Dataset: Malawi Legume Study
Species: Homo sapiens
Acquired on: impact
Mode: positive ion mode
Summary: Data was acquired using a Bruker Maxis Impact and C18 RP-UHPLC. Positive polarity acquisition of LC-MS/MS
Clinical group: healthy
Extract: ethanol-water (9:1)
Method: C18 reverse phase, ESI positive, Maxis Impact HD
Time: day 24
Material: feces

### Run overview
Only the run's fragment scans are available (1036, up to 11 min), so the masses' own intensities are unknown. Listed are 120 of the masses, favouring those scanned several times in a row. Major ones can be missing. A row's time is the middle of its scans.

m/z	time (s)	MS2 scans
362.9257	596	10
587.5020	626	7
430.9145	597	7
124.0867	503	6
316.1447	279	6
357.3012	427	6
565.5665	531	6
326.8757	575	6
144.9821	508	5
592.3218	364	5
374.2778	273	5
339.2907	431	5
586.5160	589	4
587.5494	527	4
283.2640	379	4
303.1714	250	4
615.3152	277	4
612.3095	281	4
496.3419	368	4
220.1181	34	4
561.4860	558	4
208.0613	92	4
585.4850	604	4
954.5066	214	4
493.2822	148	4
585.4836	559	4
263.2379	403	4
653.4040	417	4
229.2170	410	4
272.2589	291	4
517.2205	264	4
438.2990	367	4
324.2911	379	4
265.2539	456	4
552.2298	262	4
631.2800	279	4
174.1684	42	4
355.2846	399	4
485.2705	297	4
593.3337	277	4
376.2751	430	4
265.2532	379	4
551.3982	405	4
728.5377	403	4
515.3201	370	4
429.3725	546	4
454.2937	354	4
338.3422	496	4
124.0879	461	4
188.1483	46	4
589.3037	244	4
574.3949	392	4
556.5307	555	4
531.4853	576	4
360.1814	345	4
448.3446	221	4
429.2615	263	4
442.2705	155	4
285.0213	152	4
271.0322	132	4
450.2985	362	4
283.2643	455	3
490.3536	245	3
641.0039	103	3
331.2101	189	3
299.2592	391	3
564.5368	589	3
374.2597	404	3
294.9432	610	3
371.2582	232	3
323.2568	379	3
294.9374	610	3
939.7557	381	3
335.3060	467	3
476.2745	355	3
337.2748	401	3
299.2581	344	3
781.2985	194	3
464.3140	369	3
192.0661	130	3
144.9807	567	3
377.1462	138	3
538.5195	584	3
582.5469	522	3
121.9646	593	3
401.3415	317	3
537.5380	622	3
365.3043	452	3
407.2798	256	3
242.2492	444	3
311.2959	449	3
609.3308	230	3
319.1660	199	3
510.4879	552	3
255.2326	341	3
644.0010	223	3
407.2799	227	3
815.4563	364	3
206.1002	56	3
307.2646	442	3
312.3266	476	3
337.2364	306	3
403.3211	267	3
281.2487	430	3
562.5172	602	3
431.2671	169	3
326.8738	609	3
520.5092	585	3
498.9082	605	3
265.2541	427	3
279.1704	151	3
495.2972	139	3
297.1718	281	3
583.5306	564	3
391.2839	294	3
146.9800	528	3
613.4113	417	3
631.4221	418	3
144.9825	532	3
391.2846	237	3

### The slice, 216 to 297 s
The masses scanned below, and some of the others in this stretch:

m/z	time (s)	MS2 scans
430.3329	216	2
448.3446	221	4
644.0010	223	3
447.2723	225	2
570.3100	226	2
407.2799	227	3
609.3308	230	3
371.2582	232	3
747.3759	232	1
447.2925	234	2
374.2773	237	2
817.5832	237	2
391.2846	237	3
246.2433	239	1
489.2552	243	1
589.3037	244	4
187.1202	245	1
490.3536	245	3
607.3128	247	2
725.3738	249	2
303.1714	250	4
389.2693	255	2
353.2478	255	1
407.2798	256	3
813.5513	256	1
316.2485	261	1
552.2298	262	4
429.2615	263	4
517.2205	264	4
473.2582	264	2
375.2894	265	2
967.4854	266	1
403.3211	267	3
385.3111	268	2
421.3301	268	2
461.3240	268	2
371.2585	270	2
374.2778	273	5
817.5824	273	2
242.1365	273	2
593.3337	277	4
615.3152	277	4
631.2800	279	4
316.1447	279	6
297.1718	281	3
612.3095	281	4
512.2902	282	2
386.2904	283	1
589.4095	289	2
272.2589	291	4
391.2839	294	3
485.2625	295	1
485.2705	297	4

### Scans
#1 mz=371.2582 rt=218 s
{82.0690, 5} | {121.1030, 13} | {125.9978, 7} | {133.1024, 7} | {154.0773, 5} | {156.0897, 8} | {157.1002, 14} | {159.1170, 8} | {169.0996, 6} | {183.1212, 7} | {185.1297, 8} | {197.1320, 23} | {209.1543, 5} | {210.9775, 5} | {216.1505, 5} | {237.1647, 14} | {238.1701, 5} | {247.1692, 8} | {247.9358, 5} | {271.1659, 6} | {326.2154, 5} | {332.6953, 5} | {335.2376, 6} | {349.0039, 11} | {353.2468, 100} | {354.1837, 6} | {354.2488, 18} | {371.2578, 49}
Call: Tentative composition C24H35O3+.
Peak formulas, by exact mass: 133.1024 = C10H13+; 157.1002 = C12H13+; 159.1170 = C12H15+; 197.1320 = C15H17+; 209.1543 = C13H21O2+; 237.1647 = C18H21+; 247.1692 = C16H23O2+; 335.2376 = C24H31O+; 353.2468 = C24H33O2+; 371.2578 = C24H35O3+ (precursor)

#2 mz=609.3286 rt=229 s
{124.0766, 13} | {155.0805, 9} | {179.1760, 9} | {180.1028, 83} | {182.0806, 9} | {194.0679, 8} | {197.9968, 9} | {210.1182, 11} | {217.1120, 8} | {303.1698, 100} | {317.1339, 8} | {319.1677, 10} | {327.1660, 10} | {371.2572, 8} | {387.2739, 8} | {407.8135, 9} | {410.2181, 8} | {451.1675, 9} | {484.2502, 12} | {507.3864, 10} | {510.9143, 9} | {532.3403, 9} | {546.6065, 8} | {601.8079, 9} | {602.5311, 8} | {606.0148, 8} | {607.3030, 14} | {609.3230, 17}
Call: Tentative composition C33H45N4O7+.
Peak formulas, by exact mass: 124.0766 = C7H10NO+; 155.0805 = C7H11N2O2+; 180.1028 = C10H14NO2+; 182.0806 = C9H12NO3+; 194.0679 = C6H12NO6+; 303.1698 = C17H23N2O3+; 327.1660 = C14H23N4O5+; 410.2181 = C21H32NO7+; 484.2502 = C31H34NO4+; 609.3230 = C33H45N4O7+ (precursor)
Structure candidates for C33H44N4O7 [M+H]+, most likely first: CCC1C(=O)NC(Cc2[nH]c(Cc3[nH]c(C=C4NC(=O)C(C)C4CC)c(C)c3CCC(=O)O)c(CCC(=O)O)c2C)C1=CO: 4%; CCC1=C(C)C(O)(Cc2[nH]c(Cc3[nH]c(C=C4NC(=O)C(C)C4CC)c(C)c3CCC(=O)O)c(CCC(=O)O)c2C)NC1=O: 3%; CC=C1C(=O)NC(Cc2[nH]c(Cc3[nH]c(C=C4C(CC)C(C)C5(O)ON45)c(C)c3CCC(=O)O)c(CCC(=O)O)c2C)C1C: 3%; something else: 90%

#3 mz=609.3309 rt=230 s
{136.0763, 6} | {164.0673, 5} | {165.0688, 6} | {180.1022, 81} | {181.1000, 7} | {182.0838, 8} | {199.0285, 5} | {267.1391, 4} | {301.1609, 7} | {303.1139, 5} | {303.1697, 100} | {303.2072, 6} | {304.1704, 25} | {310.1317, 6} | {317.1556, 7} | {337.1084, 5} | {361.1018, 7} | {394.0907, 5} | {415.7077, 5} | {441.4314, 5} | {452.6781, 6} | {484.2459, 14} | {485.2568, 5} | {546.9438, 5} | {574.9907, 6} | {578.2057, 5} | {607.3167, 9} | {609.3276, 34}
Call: Tentative composition C33H45N4O7+. This scan alone may not settle the call.
Peak formulas, by exact mass: 136.0763 = C8H10NO+; 164.0673 = C4H10N3O4+; 165.0688 = C13H9+; 180.1022 = C10H14NO2+; 181.1000 = C14H13+; 267.1391 = C18H19O2+; 301.1609 = C22H21O+; 303.1139 = C19H15N2O2+; 303.1697 = C17H23N2O3+; 303.2072 = C18H27N2O2+; 317.1556 = C22H21O2+; 337.1084 = C20H17O5+; 361.1018 = C17H17N2O7+; 394.0907 = C21H16NO7+; 485.2568 = C28H37O7+; 609.3276 = C33H45N4O7+ (precursor)

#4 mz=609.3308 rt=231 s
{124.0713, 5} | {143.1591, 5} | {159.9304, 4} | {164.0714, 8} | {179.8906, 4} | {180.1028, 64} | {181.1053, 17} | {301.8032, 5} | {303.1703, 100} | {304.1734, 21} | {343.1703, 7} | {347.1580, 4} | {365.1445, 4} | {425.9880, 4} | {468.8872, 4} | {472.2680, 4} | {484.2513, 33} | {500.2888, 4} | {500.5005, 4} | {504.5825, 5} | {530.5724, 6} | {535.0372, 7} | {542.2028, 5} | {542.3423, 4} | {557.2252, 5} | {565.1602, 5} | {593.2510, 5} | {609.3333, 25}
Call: Ion C33H45N4O7+, likely [M+H]+ of C33H44N4O7; structure open. This scan alone may not settle the call.
Peak formulas, by exact mass: 164.0714 = C9H10NO2+; 180.1028 = C10H14NO2+; 303.1703 = C17H23N2O3+; 343.1703 = C24H23O2+; 472.2680 = C27H38NO6+; 484.2513 = C31H34NO4+; 609.3333 = C33H45N4O7+ (precursor)
Structure candidates for C33H44N4O7 [M+H]+, most likely first: CCC1=C(C)C(Cc2[nH]c(Cc3[nH]c(CC4NC(=O)C(C)=C4CCO)c(C)c3CCC(=O)O)c(CCC(=O)O)c2C)NC1=O: 25%; CC=C1C(=O)NC(Cc2[nH]c(Cc3[nH]c(=CC4NC(=O)C(C)C4CC)c(=CO)c3CCC(=O)O)c(CCC(=O)O)c2C)C1C: 3%; CCC1C(=O)NC(Cc2[nH]c(Cc3[nH]c(C=C4NC(=O)C(C)C4CC)c(C)c3CCC(=O)O)c(CCC(=O)O)c2C)C1=CO: 3%; something else: 69%

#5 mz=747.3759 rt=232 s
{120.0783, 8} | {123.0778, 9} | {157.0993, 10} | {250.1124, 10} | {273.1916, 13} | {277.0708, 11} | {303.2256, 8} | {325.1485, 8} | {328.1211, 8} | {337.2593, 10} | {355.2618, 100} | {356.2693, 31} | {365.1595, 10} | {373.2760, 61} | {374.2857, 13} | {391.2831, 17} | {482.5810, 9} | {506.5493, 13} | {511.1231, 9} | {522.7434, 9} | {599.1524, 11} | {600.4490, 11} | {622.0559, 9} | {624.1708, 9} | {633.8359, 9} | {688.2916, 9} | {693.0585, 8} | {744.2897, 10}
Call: Tentative composition C36H59O16+. This scan alone may not settle the call.
Peak formulas, by exact mass: 277.0708 = C14H13O6+; 325.1485 = C13H25O9+; 337.2593 = C17H37O6+; 355.2618 = C24H35O2+; 365.1595 = C19H25O7+; 373.2760 = C24H37O3+; 391.2831 = C24H39O4+

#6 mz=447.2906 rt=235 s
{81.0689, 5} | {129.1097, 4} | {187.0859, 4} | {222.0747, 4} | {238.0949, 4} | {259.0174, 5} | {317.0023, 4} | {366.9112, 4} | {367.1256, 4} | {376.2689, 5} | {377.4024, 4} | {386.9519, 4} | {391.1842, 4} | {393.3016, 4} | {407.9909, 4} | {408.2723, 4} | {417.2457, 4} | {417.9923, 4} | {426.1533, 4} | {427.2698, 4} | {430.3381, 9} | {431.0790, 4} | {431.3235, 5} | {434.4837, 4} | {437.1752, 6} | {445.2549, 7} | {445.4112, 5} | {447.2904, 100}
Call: Tentative composition C21H44NaO8+. Another ion of the same compound would help confirm this.

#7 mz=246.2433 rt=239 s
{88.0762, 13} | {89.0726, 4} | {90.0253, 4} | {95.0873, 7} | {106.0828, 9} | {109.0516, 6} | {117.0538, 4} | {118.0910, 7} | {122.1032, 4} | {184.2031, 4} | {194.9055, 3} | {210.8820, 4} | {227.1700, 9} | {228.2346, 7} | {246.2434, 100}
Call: Tentative composition C14H32NO2+.

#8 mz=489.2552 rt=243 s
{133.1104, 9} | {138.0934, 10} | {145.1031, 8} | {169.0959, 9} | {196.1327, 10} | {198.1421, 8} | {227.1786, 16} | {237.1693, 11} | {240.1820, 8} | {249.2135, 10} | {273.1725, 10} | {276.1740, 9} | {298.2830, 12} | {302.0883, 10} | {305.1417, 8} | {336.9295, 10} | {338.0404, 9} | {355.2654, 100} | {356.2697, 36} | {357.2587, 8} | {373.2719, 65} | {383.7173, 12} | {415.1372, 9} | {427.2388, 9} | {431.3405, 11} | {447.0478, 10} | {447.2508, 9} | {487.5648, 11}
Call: Composition C24H41O8S+; not identified further. This scan alone may not settle the call. Some main peaks are unassigned, so the spectrum may be mixed.

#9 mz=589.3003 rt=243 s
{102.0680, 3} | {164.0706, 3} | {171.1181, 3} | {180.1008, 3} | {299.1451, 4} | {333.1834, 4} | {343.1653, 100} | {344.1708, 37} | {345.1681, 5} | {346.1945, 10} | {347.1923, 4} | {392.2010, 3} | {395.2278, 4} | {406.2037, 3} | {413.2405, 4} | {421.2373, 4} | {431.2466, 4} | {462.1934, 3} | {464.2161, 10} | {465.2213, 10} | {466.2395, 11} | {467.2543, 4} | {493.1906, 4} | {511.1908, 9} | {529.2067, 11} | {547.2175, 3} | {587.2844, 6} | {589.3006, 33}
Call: Tentatively C=CC1=C(C)C(CC2=NC(=Cc3[nH]c(CC4NC(=O)C(C)=C4CC)c(C)c3CCC(=O)O)C(CCC(=O)O)=C2C)NC1=O (C33H40N4O6, [M+H]+).
Peak formulas, by exact mass: 299.1451 = C22H19O+; 343.1653 = C19H23N2O4+; 346.1945 = C22H24N3O+; 395.2278 = C19H31N4O5+; 464.2161 = C26H30N3O5+; 465.2213 = C30H29N2O3+; 466.2395 = C31H32NO3+; 589.3006 = C33H41N4O6+ (precursor)
Structure candidates for C33H40N4O6 [M+H]+, most likely first: C=CC1=C(C)C(CC2=NC(=Cc3[nH]c(CC4NC(=O)C(C)=C4CC)c(C)c3CCC(=O)O)C(CCC(=O)O)=C2C)NC1=O: 54%; something else: 46%

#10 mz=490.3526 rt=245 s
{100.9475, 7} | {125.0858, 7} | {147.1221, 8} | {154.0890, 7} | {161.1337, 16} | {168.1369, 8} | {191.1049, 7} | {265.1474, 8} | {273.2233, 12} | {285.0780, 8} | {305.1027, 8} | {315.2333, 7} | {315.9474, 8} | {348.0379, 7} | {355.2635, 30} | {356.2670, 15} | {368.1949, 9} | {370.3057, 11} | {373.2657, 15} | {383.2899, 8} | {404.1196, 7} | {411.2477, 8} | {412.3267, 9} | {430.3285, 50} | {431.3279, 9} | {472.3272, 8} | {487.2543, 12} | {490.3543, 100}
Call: Tentative composition C29H48NO5+.

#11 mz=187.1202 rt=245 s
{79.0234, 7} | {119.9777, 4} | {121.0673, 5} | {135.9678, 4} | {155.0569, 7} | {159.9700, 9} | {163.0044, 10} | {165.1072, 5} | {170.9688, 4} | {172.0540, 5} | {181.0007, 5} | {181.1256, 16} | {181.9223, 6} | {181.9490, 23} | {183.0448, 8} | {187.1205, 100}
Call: Composition C10H16N2Na+; not identified further. Another ion of the same compound would help confirm this.

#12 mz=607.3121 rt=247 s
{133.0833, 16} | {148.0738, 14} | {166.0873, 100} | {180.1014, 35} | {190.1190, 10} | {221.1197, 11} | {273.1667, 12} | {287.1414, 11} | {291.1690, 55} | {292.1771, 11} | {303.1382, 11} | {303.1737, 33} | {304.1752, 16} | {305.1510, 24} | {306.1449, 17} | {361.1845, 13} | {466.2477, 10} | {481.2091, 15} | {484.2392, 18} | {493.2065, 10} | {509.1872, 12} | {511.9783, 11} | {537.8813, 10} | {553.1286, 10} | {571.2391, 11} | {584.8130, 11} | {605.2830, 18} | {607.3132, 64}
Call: Tentative composition C33H43N4O7+. Likely class: Tetrapyrroles and derivatives. This scan alone may not settle the call.
Peak formulas, by exact mass: 166.0873 = C9H12NO2+; 180.1014 = C10H14NO2+; 190.1190 = C7H16N3O3+; 273.1667 = C21H21+; 292.1771 = C13H26NO6+; 303.1382 = C21H19O2+; 303.1737 = C22H23O+; 305.1510 = C16H21N2O4+; 306.1449 = C15H20N3O4+; 466.2477 = C30H32N3O2+; 493.2065 = C26H29N4O6+; 607.3132 = C33H43N4O7+ (precursor)

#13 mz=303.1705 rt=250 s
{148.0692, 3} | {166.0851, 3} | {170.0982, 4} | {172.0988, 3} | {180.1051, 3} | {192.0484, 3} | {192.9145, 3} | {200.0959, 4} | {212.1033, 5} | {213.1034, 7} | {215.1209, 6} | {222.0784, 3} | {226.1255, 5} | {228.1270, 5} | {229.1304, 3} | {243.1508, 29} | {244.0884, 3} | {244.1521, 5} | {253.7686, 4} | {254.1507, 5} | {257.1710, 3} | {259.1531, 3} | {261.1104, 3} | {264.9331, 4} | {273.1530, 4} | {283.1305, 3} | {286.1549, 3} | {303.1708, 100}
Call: Tentative composition C17H23N2O3+.

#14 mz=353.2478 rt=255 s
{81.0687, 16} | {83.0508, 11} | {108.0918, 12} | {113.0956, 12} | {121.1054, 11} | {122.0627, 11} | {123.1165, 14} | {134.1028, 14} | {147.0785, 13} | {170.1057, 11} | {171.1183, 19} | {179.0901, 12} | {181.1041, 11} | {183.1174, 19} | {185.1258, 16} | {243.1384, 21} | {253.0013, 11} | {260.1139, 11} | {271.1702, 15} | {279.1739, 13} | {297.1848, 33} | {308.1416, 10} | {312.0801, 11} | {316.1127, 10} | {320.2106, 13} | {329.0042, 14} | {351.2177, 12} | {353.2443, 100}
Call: Mass differences fit C4H8 to 297.1848. No confident formula. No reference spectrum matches.

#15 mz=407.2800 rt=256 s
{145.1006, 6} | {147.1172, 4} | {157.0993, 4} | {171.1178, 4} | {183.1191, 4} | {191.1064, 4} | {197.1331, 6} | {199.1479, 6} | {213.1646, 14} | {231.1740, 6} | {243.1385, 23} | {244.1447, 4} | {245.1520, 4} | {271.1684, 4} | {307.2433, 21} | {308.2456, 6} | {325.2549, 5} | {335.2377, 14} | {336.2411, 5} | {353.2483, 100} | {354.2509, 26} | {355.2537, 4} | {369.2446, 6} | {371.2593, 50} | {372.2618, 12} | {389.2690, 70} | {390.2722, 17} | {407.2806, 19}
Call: Level 3: C24H38O5 | [M+H]+ | 3-alpha-7-beta-12-keto or isomer | CC(CCC(=O)O)C1CCC2C3C(O)CC4CC(O)CCC4(C)C3CC(=O)C12C The spectrum does not separate it from 7-Ketodeoxycholic acid (CC(CCC(=O)O)C1CCC2C3C(=O)CC4CC(O)CCC4(C)C3CC(O)C12C).
Peak formulas, by exact mass: 145.1006 = C11H13+; 147.1172 = C11H15+; 171.1178 = C13H15+; 191.1064 = C12H15O2+; 197.1331 = C15H17+; 199.1479 = C15H19+; 213.1646 = C16H21+; 231.1740 = C16H23O+; 245.1520 = C16H21O2+; 307.2433 = C23H31+; 325.2549 = C23H33O+; 335.2377 = C24H31O+; 353.2483 = C24H33O2+; 371.2593 = C24H35O3+; 389.2690 = C24H37O4+; 407.2806 = C24H39O5+ (precursor)

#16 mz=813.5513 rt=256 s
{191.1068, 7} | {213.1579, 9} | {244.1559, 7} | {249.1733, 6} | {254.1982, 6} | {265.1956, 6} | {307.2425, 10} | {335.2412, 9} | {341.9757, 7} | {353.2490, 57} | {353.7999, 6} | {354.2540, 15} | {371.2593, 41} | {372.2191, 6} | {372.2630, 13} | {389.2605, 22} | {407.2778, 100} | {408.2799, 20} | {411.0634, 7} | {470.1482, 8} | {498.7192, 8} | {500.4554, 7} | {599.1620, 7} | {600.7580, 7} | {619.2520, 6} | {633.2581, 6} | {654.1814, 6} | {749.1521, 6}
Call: Comes out with scan 15, and the two masses fit one molecule, C24H38O5, as [M+H]+ there and [2M+H]+ here. That would make the ion C48H77O10+.
Peak formulas, by exact mass: 191.1068 = C12H15O2+; 265.1956 = C20H25+; 307.2425 = C23H31+; 335.2412 = C17H35O6+; 353.2490 = C24H33O2+; 371.2593 = C24H35O3+

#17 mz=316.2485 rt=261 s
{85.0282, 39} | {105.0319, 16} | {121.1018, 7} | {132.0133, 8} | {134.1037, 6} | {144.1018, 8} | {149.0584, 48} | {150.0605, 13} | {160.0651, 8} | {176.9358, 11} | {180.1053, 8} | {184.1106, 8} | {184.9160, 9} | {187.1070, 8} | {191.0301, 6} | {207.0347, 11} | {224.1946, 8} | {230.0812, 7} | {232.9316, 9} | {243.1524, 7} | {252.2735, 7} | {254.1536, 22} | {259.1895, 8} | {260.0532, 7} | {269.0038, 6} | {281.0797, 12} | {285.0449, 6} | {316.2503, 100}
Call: Tentative composition C17H34NO4+.

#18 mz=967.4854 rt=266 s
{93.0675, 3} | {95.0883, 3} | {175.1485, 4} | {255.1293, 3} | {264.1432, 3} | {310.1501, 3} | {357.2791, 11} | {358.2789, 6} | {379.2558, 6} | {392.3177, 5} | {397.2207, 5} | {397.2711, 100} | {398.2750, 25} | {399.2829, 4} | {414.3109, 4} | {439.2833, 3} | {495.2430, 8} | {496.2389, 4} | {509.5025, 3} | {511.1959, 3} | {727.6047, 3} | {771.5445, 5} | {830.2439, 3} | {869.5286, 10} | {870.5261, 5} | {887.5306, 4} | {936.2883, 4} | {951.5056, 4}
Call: Composition C48H80NaO14S2+; not identified further. Likely class: Steroids and steroid derivatives.
Peak formulas, by exact mass: 869.5286 = C48H78NaO10S+; 887.5306 = C48H80NaO11S+

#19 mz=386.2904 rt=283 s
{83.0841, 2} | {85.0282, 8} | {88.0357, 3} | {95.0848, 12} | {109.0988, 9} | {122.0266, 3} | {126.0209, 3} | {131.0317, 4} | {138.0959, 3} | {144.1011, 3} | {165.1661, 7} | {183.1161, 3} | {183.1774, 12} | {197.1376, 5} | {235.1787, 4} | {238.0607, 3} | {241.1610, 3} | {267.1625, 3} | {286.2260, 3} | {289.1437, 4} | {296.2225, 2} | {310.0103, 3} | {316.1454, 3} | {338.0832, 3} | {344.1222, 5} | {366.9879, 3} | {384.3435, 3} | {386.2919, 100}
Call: CAR 14:1;O, C21H39NO5, [M+H]+; acylcarnitine by its class-specific fragments.
Peak formulas, by exact mass: 85.0282 = C4H5O2+; 95.0848 = C7H11+; 144.1011 = C7H14NO2+; 183.1161 = C14H15+; 296.2225 = C17H30NO3+; 386.2919 = C21H40NO5+ (precursor)

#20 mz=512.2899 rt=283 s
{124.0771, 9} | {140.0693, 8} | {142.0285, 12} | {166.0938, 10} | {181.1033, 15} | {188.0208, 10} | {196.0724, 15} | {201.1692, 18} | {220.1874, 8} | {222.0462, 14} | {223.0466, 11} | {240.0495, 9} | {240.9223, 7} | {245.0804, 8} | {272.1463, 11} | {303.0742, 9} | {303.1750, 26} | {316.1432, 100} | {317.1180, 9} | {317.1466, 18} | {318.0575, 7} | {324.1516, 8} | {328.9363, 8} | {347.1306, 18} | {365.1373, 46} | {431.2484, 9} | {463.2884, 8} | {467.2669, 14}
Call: Mass differences fit CH3NO to 467.2669. Low-mass fragments fit 124.0771 C7H10NO+. No confident formula. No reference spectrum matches.

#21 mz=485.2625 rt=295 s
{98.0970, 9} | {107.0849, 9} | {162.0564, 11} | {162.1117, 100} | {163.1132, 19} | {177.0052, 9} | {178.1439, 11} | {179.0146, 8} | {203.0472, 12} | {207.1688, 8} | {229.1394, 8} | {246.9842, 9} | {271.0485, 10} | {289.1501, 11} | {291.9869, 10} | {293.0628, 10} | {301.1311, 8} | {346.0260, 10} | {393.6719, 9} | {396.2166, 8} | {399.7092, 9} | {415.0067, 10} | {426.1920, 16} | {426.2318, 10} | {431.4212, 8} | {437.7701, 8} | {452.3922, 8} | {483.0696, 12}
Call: Tentative composition C23H43NaO7P+. Another ion of the same compound would help confirm this. Some main peaks are unassigned, so the spectrum may be mixed.

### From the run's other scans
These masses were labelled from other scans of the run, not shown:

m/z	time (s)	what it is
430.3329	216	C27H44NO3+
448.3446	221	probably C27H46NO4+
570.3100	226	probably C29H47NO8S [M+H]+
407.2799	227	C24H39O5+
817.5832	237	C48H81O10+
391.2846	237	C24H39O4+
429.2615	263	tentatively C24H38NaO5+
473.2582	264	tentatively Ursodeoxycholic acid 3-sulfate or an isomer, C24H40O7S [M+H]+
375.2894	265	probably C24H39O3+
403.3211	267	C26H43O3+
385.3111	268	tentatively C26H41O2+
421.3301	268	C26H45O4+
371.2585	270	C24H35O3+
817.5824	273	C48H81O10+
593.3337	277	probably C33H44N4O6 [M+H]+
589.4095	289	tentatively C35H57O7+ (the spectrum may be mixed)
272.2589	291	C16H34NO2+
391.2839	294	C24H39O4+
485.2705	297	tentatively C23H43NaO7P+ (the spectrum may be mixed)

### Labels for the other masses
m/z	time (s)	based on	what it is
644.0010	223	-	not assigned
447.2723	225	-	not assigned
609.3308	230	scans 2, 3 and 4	probably C33H44N4O7 [M+H]+
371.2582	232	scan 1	tentatively C24H35O3+
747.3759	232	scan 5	tentatively C36H59O16+
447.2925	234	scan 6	tentatively C21H44NaO8+
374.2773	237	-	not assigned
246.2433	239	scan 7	tentatively C14H32NO2+
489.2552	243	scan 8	probably C24H41O8S+ (the spectrum may be mixed)
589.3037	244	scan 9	tentatively C=CC1=C(C)C(CC2=NC(=Cc3[nH]c(CC4NC(=O)C(C)=C4CC)c(C)c3CCC(=O)O)C(CCC(=O)O)=C2C)NC1=O, C33H40N4O6 [M+H]+
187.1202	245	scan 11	probably C10H16N2Na+
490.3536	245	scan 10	tentatively C29H48NO5+
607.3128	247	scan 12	tentatively C33H43N4O7+
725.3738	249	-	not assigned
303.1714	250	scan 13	tentatively C17H23N2O3+
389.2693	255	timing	probably [M+H-H2O]+ of the molecule that gives 407.2798 (tentatively 3-alpha-7-beta-12-keto or an isomer)
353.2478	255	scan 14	not assigned
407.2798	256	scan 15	tentatively 3-alpha-7-beta-12-keto or an isomer, C24H38O5 [M+H]+
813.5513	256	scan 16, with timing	probably [2M+H]+ of the molecule that gives 407.2798 (tentatively 3-alpha-7-beta-12-keto or an isomer)
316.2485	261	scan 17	tentatively C17H34NO4+
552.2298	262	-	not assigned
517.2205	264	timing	probably [M+2Na-H]+ of the molecule that gives 473.2582 (tentatively Ursodeoxycholic acid 3-sulfate or an isomer)
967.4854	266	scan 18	C48H80NaO14S2+
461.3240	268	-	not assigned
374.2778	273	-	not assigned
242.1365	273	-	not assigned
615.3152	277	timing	probably [M+Na]+ of the molecule that gives 593.3337 (C33H44N4O6)
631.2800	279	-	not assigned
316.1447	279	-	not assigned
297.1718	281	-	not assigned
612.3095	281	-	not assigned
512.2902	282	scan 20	not assigned
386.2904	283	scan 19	CAR 14:1;O, C21H39NO5 [M+H]+
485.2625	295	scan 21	tentatively C23H43NaO7P+ (the spectrum may be mixed)

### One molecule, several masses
- At 256 s, 3 masses probably come from one molecule, tentatively 3-alpha-7-beta-12-keto or an isomer (C24H38O5): 407.2798 [M+H]+, 389.2693 [M+H-H2O]+ and 813.5513 [2M+H]+.
- At 264 s, 2 masses probably come from one molecule, tentatively Ursodeoxycholic acid 3-sulfate or an isomer (C24H40O7S): 473.2582 [M+H]+ and 517.2205 [M+2Na-H]+.
- At 277 s, 2 masses probably come from one molecule, C33H44N4O6: 593.3337 [M+H]+ and 615.3152 [M+Na]+.